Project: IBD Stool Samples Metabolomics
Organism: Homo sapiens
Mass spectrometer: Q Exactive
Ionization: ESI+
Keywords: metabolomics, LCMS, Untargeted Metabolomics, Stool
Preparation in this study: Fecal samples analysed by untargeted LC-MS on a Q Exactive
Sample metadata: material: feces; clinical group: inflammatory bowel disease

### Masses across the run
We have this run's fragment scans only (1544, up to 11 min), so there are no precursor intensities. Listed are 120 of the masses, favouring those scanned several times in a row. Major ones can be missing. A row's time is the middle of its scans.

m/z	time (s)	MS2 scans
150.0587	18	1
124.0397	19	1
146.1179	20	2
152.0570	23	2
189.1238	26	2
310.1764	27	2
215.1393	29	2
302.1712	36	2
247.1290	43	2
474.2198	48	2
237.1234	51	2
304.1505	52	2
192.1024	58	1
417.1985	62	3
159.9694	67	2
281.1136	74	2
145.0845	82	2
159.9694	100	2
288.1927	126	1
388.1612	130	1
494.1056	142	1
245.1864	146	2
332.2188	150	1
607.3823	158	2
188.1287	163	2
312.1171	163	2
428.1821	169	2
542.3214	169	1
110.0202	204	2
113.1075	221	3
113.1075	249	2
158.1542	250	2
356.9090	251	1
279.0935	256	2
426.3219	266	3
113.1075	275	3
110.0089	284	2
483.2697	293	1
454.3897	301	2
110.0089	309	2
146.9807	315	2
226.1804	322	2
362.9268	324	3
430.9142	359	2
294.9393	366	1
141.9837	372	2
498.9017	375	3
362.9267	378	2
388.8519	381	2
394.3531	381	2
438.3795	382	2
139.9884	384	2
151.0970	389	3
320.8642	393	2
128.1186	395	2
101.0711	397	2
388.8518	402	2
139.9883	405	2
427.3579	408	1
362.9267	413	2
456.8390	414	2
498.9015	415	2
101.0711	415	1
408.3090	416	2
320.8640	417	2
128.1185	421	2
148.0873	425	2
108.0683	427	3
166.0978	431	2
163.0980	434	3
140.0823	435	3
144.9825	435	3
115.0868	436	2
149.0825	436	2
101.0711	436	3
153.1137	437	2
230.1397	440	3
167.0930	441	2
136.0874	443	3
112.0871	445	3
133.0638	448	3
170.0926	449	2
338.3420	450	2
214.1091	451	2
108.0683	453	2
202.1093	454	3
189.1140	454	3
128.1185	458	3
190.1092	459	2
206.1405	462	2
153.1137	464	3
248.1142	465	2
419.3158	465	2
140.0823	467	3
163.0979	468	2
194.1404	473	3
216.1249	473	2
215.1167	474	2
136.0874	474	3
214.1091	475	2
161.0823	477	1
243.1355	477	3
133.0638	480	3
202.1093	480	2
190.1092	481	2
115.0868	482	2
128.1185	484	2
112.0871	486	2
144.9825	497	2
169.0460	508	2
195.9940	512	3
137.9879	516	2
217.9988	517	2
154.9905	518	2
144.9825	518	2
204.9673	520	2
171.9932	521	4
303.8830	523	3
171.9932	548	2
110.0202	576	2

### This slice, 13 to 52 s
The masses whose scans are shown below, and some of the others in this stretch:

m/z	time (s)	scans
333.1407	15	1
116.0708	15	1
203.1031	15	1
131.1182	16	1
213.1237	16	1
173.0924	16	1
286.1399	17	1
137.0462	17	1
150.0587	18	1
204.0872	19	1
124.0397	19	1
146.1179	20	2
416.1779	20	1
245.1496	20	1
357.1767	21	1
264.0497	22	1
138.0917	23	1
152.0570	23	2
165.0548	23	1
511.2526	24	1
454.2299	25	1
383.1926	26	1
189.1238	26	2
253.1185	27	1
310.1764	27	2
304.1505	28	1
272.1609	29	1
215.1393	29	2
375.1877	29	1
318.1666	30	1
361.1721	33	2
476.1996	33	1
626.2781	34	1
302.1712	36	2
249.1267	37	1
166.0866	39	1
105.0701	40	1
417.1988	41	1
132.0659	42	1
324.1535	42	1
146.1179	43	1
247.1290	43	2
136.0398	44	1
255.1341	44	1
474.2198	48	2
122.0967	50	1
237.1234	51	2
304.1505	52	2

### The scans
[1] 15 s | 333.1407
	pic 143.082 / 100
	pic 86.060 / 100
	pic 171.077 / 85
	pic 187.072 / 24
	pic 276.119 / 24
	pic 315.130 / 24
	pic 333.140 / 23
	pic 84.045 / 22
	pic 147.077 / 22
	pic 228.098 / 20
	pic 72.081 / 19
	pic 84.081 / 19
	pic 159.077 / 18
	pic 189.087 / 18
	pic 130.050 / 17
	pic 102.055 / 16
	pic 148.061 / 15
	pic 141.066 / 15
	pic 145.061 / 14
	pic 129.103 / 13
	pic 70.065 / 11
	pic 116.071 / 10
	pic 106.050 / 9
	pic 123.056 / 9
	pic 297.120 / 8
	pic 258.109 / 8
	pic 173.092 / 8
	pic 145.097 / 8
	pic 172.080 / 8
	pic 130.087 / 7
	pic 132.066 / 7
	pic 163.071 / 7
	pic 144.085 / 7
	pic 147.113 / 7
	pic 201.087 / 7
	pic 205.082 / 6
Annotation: Likely formula C12H20N4O7 ([M+H]+, ion C12H21N4O7+). Class: Polypeptides.
Annotated peaks: 333.140 = C12H21N4O7+ precursor | 315.130 = C12H19N4O6+ | 297.120 = C12H17N4O5+ | 276.119 = C10H18N3O6+ | 258.109 = C10H16N3O5+ | 228.098 = C9H14N3O4+ | 205.082 = C7H13N2O5+ | 201.087 = C8H13N2O4+ | 189.087 = C7H13N2O4+ | 187.072 = C7H11N2O4+ | 173.092 = C7H13N2O3+ | 171.077 = C7H11N2O3+ | 163.071 = C5H11N2O4+ | 159.077 = C6H11N2O3+ | 148.061 = C5H10NO4+ | 147.113 = C6H15N2O2+ | 147.077 = C5H11N2O3+ | 145.097 = C6H13N2O2+ | 145.061 = C5H9N2O3+ | 143.082 = C6H11N2O2+ | 141.066 = C6H9N2O2+ | 132.066 = C5H10NO3+ | 130.087 = C6H12NO2+ | 130.050 = C5H8NO3+ | 129.103 = C6H13N2O+ | 123.056 = C6H7N2O+ | 116.071 = C5H10NO2+ | 106.050 = C3H8NO3+ | 102.055 = C4H8NO2+ | 86.060 = C4H8NO+ | 84.081 = C5H10N+ | 84.045 = C4H6NO+ | 72.081 = C4H10N+ | 70.065 = C4H8N+
Structure candidates for C12H20N4O7 [M+H]+, most likely first: 0.19 NCC(=O)N1CC(O)CC1C(=O)NCC(=O)NC(CO)C(=O)O (in silico) | 0.04 O=C(CNC(=O)C1CC(O)CN1)NCC(=O)NC(CO)C(=O)O (in silico) | 0.77 not listed

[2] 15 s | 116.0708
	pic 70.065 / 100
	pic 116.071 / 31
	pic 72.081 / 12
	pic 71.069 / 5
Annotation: Composition C5H10NO2+; not identified further. Class: Carboxylic acids and derivatives. May be an in-source fragment.
Annotated peaks: 116.071 = C5H10NO2+ precursor | 72.081 = C4H10N+ | 70.065 = C4H8N+

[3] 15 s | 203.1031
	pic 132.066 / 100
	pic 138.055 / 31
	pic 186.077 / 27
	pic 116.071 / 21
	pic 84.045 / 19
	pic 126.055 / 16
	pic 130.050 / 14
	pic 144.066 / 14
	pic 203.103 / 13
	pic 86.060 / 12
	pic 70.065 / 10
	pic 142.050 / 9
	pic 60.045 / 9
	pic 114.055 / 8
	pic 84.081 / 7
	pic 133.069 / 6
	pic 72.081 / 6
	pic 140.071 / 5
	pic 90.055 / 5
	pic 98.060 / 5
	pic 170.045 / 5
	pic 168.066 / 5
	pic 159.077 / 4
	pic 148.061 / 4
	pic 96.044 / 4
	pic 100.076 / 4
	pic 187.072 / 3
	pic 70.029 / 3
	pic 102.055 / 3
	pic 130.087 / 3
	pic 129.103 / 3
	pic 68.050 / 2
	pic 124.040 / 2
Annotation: Likely formula C8H14N2O4 ([M+H]+, ion C8H15N2O4+). Class: Carboxylic acids and derivatives.
Annotated peaks: 203.103 = C8H15N2O4+ precursor | 186.077 = C8H12NO4+ | 168.066 = C8H10NO3+ | 159.077 = C6H11N2O3+ | 144.066 = C6H10NO3+ | 142.050 = C6H8NO3+ | 140.071 = C7H10NO2+ | 138.055 = C7H8NO2+ | 132.066 = C5H10NO3+ | 130.050 = C5H8NO3+ | 126.055 = C6H8NO2+ | 116.071 = C5H10NO2+ | 114.055 = C5H8NO2+ | 98.060 = C5H8NO+ | 90.055 = C3H8NO2+ | 86.060 = C4H8NO+ | 84.081 = C5H10N+ | 84.045 = C4H6NO+ | 72.081 = C4H10N+ | 70.065 = C4H8N+ | 60.045 = C2H6NO+

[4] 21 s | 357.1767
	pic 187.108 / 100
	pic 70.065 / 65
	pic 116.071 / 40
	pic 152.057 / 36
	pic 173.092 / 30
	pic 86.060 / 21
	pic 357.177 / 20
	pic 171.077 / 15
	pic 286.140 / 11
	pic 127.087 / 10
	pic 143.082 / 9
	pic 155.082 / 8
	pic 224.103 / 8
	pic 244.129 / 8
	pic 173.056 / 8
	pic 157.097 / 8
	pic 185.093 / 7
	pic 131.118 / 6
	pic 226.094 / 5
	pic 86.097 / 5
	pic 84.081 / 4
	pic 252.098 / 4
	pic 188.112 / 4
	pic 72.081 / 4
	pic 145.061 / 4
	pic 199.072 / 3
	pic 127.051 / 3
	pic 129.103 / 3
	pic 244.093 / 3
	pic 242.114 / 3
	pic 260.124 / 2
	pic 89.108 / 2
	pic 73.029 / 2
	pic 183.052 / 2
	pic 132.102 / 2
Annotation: Likely formula C15H24N4O6 ([M+H]+, ion C15H25N4O6+).
Annotated peaks: 357.177 = C15H25N4O6+ precursor | 286.140 = C12H20N3O5+ | 252.098 = C11H14N3O4+ | 244.129 = C10H18N3O4+ | 224.103 = C10H14N3O3+ | 187.108 = C8H15N2O3+ | 185.093 = C8H13N2O3+ | 173.092 = C7H13N2O3+ | 173.056 = C6H9N2O4+ | 171.077 = C7H11N2O3+ | 157.097 = C7H13N2O2+ | 155.082 = C7H11N2O2+ | 143.082 = C6H11N2O2+ | 131.118 = C6H15N2O+ | 127.087 = C6H11N2O+ | 116.071 = C5H10NO2+ | 86.097 = C5H12N+ | 86.060 = C4H8NO+ | 84.081 = C5H10N+ | 70.065 = C4H8N+

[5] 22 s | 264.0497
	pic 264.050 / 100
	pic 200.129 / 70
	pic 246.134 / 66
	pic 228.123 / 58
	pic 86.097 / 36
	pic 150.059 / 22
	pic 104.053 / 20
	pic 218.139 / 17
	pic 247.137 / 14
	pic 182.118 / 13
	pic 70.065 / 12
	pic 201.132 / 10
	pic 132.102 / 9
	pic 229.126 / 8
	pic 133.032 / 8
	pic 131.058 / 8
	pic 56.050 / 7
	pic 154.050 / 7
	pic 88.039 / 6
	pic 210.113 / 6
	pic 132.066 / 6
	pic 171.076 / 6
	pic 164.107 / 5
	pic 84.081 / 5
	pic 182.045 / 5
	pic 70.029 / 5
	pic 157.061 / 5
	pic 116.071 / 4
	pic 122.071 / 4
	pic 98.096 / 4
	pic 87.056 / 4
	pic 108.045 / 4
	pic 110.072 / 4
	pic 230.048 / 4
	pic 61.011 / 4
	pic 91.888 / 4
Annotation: By mass alone: 157.061 C6H9N2O3+, 154.050 C7H8NO3+, 110.072 C5H8N3+, 108.045 C6H6NO+, 88.039 C3H6NO2+, 87.056 C3H7N2O+, 70.065 C4H8N+, 70.029 C3H4NO+, 56.050 C3H6N+. Commonly read as 70.065 (proline immonium), though other structures fit.

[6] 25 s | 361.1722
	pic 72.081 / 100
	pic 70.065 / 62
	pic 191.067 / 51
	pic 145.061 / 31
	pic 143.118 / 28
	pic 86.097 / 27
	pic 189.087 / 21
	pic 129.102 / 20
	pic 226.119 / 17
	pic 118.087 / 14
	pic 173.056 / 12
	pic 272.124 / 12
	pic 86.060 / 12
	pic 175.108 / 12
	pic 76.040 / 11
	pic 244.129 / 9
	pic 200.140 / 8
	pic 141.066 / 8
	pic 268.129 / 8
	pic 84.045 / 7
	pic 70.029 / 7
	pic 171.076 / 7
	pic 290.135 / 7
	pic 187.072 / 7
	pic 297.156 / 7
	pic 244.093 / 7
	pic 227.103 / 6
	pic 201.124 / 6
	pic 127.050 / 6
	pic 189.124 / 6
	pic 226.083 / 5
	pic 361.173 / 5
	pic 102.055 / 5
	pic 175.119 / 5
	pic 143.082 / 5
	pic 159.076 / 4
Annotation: Likely formula C14H24N4O7 ([M+H]+, ion C14H25N4O7+).
Annotated peaks: 361.173 = C14H25N4O7+ precursor | 297.156 = C13H21N4O4+ | 290.135 = C11H20N3O6+ | 272.124 = C11H18N3O5+ | 268.129 = C12H18N3O4+ | 244.129 = C10H18N3O4+ | 244.093 = C9H14N3O5+ | 227.103 = C10H15N2O4+ | 226.119 = C10H16N3O3+ | 226.083 = C9H12N3O4+ | 201.124 = C9H17N2O3+ | 200.140 = C9H18N3O2+ | 191.067 = C6H11N2O5+ | 189.124 = C8H17N2O3+ | 189.087 = C7H13N2O4+ | 187.072 = C7H11N2O4+ | 175.119 = C6H15N4O2+ | 175.108 = C7H15N2O3+ | 173.056 = C6H9N2O4+ | 171.076 = C7H11N2O3+ | 159.076 = C6H11N2O3+ | 145.061 = C5H9N2O3+ | 143.118 = C7H15N2O+ | 143.082 = C6H11N2O2+ | 141.066 = C6H9N2O2+ | 129.102 = C6H13N2O+ | 127.050 = C5H7N2O2+ | 118.087 = C5H12NO2+ | 102.055 = C4H8NO2+ | 86.097 = C5H12N+ | 86.060 = C4H8NO+ | 84.045 = C4H6NO+ | 76.040 = C2H6NO2+ | 72.081 = C4H10N+ | 70.065 = C4H8N+ | 70.029 = C3H4NO+

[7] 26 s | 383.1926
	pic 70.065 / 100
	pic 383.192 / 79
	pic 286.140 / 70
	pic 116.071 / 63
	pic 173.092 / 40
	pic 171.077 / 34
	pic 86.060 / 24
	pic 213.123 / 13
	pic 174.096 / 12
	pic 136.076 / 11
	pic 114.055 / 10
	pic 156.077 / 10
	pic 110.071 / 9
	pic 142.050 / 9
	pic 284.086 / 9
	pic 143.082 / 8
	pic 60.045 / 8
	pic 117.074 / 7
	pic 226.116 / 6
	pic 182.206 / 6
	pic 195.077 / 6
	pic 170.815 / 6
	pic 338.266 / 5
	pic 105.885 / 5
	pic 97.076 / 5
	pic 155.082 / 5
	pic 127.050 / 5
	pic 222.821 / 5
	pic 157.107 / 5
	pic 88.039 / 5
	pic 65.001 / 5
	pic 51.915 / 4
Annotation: Likely formula C17H26N4O6 ([M+H]+, ion C17H27N4O6+).
Annotated peaks: 383.192 = C17H27N4O6+ precursor | 286.140 = C12H20N3O5+ | 213.123 = C10H17N2O3+ | 195.077 = C9H11N2O3+ | 173.092 = C7H13N2O3+ | 171.077 = C7H11N2O3+ | 156.077 = C6H10N3O2+ | 155.082 = C7H11N2O2+ | 143.082 = C6H11N2O2+ | 142.050 = C6H8NO3+ | 136.076 = C8H10NO+ | 127.050 = C5H7N2O2+ | 116.071 = C5H10NO2+ | 114.055 = C5H8NO2+ | 110.071 = C5H8N3+ | 97.076 = C5H9N2+ | 88.039 = C3H6NO2+ | 86.060 = C4H8NO+ | 70.065 = C4H8N+ | 60.045 = C2H6NO+
Structure candidates for C17H26N4O6 [M+H]+, most likely first: 0.20 O=C(O)C1CCCN1C(=O)CNC(=O)C1CC(O)CN1C(=O)C1CCCN1 (in silico) | 0.80 not listed

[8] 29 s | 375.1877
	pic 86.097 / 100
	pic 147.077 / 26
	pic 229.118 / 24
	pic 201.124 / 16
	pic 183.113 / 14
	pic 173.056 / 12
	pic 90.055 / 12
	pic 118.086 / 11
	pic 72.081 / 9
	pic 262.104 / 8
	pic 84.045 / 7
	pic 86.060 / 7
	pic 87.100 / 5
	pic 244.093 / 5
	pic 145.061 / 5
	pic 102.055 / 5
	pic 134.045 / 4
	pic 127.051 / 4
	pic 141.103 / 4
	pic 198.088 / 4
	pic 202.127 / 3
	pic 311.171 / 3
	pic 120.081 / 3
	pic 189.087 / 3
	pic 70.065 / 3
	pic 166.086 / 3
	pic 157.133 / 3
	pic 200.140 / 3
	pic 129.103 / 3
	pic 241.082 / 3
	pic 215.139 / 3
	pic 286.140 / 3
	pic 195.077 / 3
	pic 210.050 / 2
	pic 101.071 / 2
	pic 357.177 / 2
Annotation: Likely formula C15H26N4O7 ([M+H]+, ion C15H27N4O7+). Class: Polypeptides.
Annotated peaks: 262.104 = C9H16N3O6+ | 244.093 = C9H14N3O5+ | 229.118 = C10H17N2O4+ | 201.124 = C9H17N2O3+ | 183.113 = C9H15N2O2+ | 173.056 = C6H9N2O4+ | 147.077 = C5H11N2O3+ | 145.061 = C5H9N2O3+ | 118.086 = C5H12NO2+ | 102.055 = C4H8NO2+ | 90.055 = C3H8NO2+ | 86.097 = C5H12N+ | 86.060 = C4H8NO+ | 84.045 = C4H6NO+ | 72.081 = C4H10N+
Structure candidates for C15H26N4O7 [M+H]+, most likely first: 0.10 CC(C)CC(N)C(=O)NC(CC(=O)O)C(=O)NCC(=O)NC(C)C(=O)O (in silico) | 0.90 not listed

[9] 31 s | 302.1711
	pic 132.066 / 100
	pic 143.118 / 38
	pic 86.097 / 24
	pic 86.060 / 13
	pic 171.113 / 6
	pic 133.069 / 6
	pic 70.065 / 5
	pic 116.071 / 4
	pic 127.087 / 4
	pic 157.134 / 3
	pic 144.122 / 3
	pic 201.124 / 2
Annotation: Likely formula C13H23N3O5 ([M+H]+, ion C13H24N3O5+). Class: Carboxylic acids and derivatives.
Annotated peaks: 171.113 = C8H15N2O2+ | 143.118 = C7H15N2O+ | 132.066 = C5H10NO3+ | 116.071 = C5H10NO2+ | 86.097 = C5H12N+ | 86.060 = C4H8NO+ | 70.065 = C4H8N+
Structure candidates for C13H23N3O5 [M+H]+, most likely first: 0.27 CC(C)CC(NC(=O)CN)C(=O)N1CC(O)CC1C(=O)O | 0.06 CCC(C)C(NC(=O)CN)C(=O)N1CC(O)CC1C(=O)O (in silico) | 0.67 not listed

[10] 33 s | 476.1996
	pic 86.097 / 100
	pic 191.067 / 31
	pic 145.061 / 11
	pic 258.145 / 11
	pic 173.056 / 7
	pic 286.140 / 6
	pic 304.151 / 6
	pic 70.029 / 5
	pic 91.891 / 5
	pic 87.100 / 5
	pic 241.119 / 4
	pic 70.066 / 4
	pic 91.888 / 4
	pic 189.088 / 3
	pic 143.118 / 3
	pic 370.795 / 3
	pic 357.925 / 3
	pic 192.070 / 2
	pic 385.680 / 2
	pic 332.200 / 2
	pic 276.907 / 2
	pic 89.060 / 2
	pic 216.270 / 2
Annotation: Likely formula C18H29N5O10 ([M+H]+, ion C18H30N5O10+). Class: Polypeptides.
Annotated peaks: 304.151 = C12H22N3O6+ | 286.140 = C12H20N3O5+ | 258.145 = C11H20N3O4+ | 241.119 = C11H17N2O4+ | 191.067 = C6H11N2O5+ | 173.056 = C6H9N2O4+ | 145.061 = C5H9N2O3+ | 86.097 = C5H12N+ | 70.066 = C4H8N+ | 70.029 = C3H4NO+

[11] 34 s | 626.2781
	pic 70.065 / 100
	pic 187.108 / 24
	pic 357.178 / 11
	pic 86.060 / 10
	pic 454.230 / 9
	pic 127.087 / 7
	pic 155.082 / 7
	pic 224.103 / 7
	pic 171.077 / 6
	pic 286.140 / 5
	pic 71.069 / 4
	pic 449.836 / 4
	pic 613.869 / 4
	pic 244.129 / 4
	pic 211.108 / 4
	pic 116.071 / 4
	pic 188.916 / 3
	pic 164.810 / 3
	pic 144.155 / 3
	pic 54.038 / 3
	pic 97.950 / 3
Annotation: By mass alone: 171.077 C7H11N2O3+, 155.082 C7H11N2O2+, 127.087 C6H11N2O+, 86.060 C4H8NO+, 70.065 C4H8N+. Commonly read as 70.065 (proline immonium), though other structures fit.

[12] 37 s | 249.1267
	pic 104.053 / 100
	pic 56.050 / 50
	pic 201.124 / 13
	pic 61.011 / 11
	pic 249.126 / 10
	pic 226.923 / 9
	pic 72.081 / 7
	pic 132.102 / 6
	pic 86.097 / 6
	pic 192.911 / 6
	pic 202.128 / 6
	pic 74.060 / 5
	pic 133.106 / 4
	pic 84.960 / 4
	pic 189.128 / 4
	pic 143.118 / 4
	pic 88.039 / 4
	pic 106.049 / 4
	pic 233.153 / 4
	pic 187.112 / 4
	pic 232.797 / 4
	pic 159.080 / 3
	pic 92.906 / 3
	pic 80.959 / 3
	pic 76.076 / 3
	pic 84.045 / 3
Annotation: Level 3: C10H20N2O3S | [M+H]+ | met-val or isomer | CSCCC(N)C(=O)NC(C(=O)O)C(C)C. (Carboxylic acids and derivatives).
Annotated peaks: 249.126 = C10H21N2O3S+ precursor | 201.124 = C9H17N2O3+ | 104.053 = C4H10NS+ | 86.097 = C5H12N+ | 84.045 = C4H6NO+ | 74.060 = C3H8NO+ | 72.081 = C4H10N+ | 61.011 = C2H5S+ | 56.050 = C3H6N+

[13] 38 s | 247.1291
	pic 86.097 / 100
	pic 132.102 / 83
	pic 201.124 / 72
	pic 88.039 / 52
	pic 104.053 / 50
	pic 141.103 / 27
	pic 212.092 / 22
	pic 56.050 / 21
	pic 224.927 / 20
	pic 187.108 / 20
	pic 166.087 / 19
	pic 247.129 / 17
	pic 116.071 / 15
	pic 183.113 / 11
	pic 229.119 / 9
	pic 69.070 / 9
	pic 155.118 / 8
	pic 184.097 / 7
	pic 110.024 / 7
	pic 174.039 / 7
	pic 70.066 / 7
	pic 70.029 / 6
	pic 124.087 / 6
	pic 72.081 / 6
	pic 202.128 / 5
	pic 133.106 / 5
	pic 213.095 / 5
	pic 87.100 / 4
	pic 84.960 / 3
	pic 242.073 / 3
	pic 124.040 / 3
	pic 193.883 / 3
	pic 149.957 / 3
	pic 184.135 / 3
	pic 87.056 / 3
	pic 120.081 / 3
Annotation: [M+H]+ of C10H18N2O5. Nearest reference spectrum aspartylleucine, C(CC(C)C)(NC(=O)C(N)CC(=O)O)C(=O)O; the fit is partial, so an isomer is as likely. Class: Carboxylic acids and derivatives.
Annotated peaks: 247.129 = C10H19N2O5+ precursor | 229.119 = C10H17N2O4+ | 212.092 = C10H14NO4+ | 201.124 = C9H17N2O3+ | 187.108 = C8H15N2O3+ | 184.097 = C9H14NO3+ | 183.113 = C9H15N2O2+ | 166.087 = C9H12NO2+ | 155.118 = C8H15N2O+ | 141.103 = C7H13N2O+ | 132.102 = C6H14NO2+ | 124.040 = C6H6NO2+ | 120.081 = C8H10N+ | 116.071 = C5H10NO2+ | 110.024 = C5H4NO2+ | 88.039 = C3H6NO2+ | 87.056 = C3H7N2O+ | 86.097 = C5H12N+ | 72.081 = C4H10N+ | 70.066 = C4H8N+ | 70.029 = C3H4NO+ | 69.070 = C5H9+ | 56.050 = C3H6N+

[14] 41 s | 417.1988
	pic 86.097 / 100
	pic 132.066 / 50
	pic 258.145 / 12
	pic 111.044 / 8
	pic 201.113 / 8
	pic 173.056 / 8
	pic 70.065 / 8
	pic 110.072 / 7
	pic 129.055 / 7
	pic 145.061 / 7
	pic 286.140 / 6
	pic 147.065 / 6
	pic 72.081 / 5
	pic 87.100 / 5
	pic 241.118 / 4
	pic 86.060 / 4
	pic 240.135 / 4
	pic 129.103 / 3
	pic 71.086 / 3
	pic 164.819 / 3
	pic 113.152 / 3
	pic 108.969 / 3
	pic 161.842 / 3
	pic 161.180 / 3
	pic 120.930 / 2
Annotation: Likely formula C17H28N4O8 ([M+H]+, ion C17H29N4O8+). Class: Carboxylic acids and derivatives.
Annotated peaks: 286.140 = C12H20N3O5+ | 258.145 = C11H20N3O4+ | 241.118 = C11H17N2O4+ | 173.056 = C6H9N2O4+ | 147.065 = C6H11O4+ | 145.061 = C5H9N2O3+ | 132.066 = C5H10NO3+ | 129.055 = C6H9O3+ | 111.044 = C6H7O2+ | 110.072 = C5H8N3+ | 86.097 = C5H12N+ | 72.081 = C4H10N+ | 70.065 = C4H8N+
Structure candidates for C17H28N4O8 [M+H]+, most likely first: 0.15 CCC(C)C(NC(=O)C(CC(=O)O)NC(=O)CN)C(=O)N1CC(O)CC1C(=O)O (in silico) | 0.04 CC(C)CC(NC(=O)C(CC(=O)O)NC(=O)CN)C(=O)N1CC(O)CC1C(=O)O (in silico) | 0.81 not listed

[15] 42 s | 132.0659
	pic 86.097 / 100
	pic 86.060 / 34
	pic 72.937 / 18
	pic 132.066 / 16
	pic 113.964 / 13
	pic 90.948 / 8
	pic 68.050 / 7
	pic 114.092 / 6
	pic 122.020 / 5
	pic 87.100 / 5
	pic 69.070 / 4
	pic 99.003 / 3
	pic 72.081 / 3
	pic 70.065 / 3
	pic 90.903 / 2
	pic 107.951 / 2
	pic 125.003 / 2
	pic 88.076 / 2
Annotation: Ion formula probably C5H10NO3+. Much of the strong signal is not assigned to this ion.

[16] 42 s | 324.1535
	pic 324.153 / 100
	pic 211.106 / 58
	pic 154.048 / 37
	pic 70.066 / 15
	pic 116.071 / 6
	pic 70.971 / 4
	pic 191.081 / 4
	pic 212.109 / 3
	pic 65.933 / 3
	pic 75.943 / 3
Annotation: Ion formula probably C13H23N3NaO5+.
Annotated peaks: 324.153 = C13H23N3NaO5+ precursor | 211.106 = C8H16N2NaO3+ | 154.048 = C5H9NNaO3+ | 116.071 = C5H10NO2+ | 70.066 = C4H8N+

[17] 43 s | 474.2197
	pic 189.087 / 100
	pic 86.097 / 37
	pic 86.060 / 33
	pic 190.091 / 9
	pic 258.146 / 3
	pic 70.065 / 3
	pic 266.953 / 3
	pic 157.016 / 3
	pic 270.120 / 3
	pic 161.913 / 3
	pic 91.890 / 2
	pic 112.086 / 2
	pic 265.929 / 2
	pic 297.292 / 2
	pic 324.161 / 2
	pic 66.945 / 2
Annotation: Composition C19H32N5O9+; not identified further.
Annotated peaks: 189.087 = C7H13N2O4+ | 86.097 = C5H12N+ | 86.060 = C4H8NO+

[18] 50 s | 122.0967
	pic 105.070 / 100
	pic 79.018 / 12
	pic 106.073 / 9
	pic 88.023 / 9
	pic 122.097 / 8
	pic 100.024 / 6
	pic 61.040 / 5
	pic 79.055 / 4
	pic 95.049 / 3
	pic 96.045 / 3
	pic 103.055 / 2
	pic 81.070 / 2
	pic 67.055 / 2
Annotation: Composition C8H12N+; not identified further.
Annotated peaks: 122.097 = C8H12N+ precursor | 105.070 = C8H9+

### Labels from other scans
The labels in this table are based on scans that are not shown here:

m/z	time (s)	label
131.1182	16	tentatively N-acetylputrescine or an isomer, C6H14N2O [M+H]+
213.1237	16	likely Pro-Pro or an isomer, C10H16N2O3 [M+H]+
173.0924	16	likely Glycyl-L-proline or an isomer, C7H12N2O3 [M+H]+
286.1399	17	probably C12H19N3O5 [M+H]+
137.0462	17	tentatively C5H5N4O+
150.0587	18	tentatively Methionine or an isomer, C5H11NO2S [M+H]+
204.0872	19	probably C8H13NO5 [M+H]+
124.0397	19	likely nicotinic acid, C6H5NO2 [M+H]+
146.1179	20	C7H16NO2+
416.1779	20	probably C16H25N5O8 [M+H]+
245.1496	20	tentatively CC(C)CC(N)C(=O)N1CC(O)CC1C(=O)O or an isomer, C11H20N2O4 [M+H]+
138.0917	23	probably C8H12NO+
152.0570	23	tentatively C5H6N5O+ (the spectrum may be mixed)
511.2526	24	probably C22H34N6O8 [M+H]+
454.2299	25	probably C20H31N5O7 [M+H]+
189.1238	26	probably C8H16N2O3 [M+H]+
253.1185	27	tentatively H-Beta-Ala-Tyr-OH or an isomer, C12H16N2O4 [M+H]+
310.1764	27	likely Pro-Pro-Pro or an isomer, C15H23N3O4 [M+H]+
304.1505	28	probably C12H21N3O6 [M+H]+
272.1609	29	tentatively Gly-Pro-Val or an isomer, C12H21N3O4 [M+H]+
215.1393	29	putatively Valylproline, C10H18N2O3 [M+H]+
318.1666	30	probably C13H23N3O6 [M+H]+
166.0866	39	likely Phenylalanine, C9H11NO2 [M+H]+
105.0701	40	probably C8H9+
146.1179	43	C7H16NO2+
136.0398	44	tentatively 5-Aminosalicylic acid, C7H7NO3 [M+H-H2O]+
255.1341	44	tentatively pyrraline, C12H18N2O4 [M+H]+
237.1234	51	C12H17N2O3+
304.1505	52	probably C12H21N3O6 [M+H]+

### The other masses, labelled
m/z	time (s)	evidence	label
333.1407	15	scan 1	probably C12H20N4O7 [M+H]+
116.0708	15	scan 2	C5H10NO2+
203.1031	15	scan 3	probably C8H14N2O4 [M+H]+
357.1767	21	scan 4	probably C15H24N4O6 [M+H]+
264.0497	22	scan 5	not assigned
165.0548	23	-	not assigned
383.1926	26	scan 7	probably C17H26N4O6 [M+H]+
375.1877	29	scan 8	probably C15H26N4O7 [M+H]+
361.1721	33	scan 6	probably C14H24N4O7 [M+H]+
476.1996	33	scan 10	probably C18H29N5O10 [M+H]+
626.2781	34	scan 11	not assigned
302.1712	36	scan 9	probably C13H23N3O5 [M+H]+
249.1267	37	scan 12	tentatively met-val or an isomer, C10H20N2O3S [M+H]+
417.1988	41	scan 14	probably C17H28N4O8 [M+H]+
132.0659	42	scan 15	tentatively C5H10NO3+ (the spectrum may be mixed)
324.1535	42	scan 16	tentatively C13H23N3NaO5+
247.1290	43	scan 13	tentatively aspartylleucine or an isomer, C10H18N2O5 [M+H]+
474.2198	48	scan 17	C19H32N5O9+
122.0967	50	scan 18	C8H12N+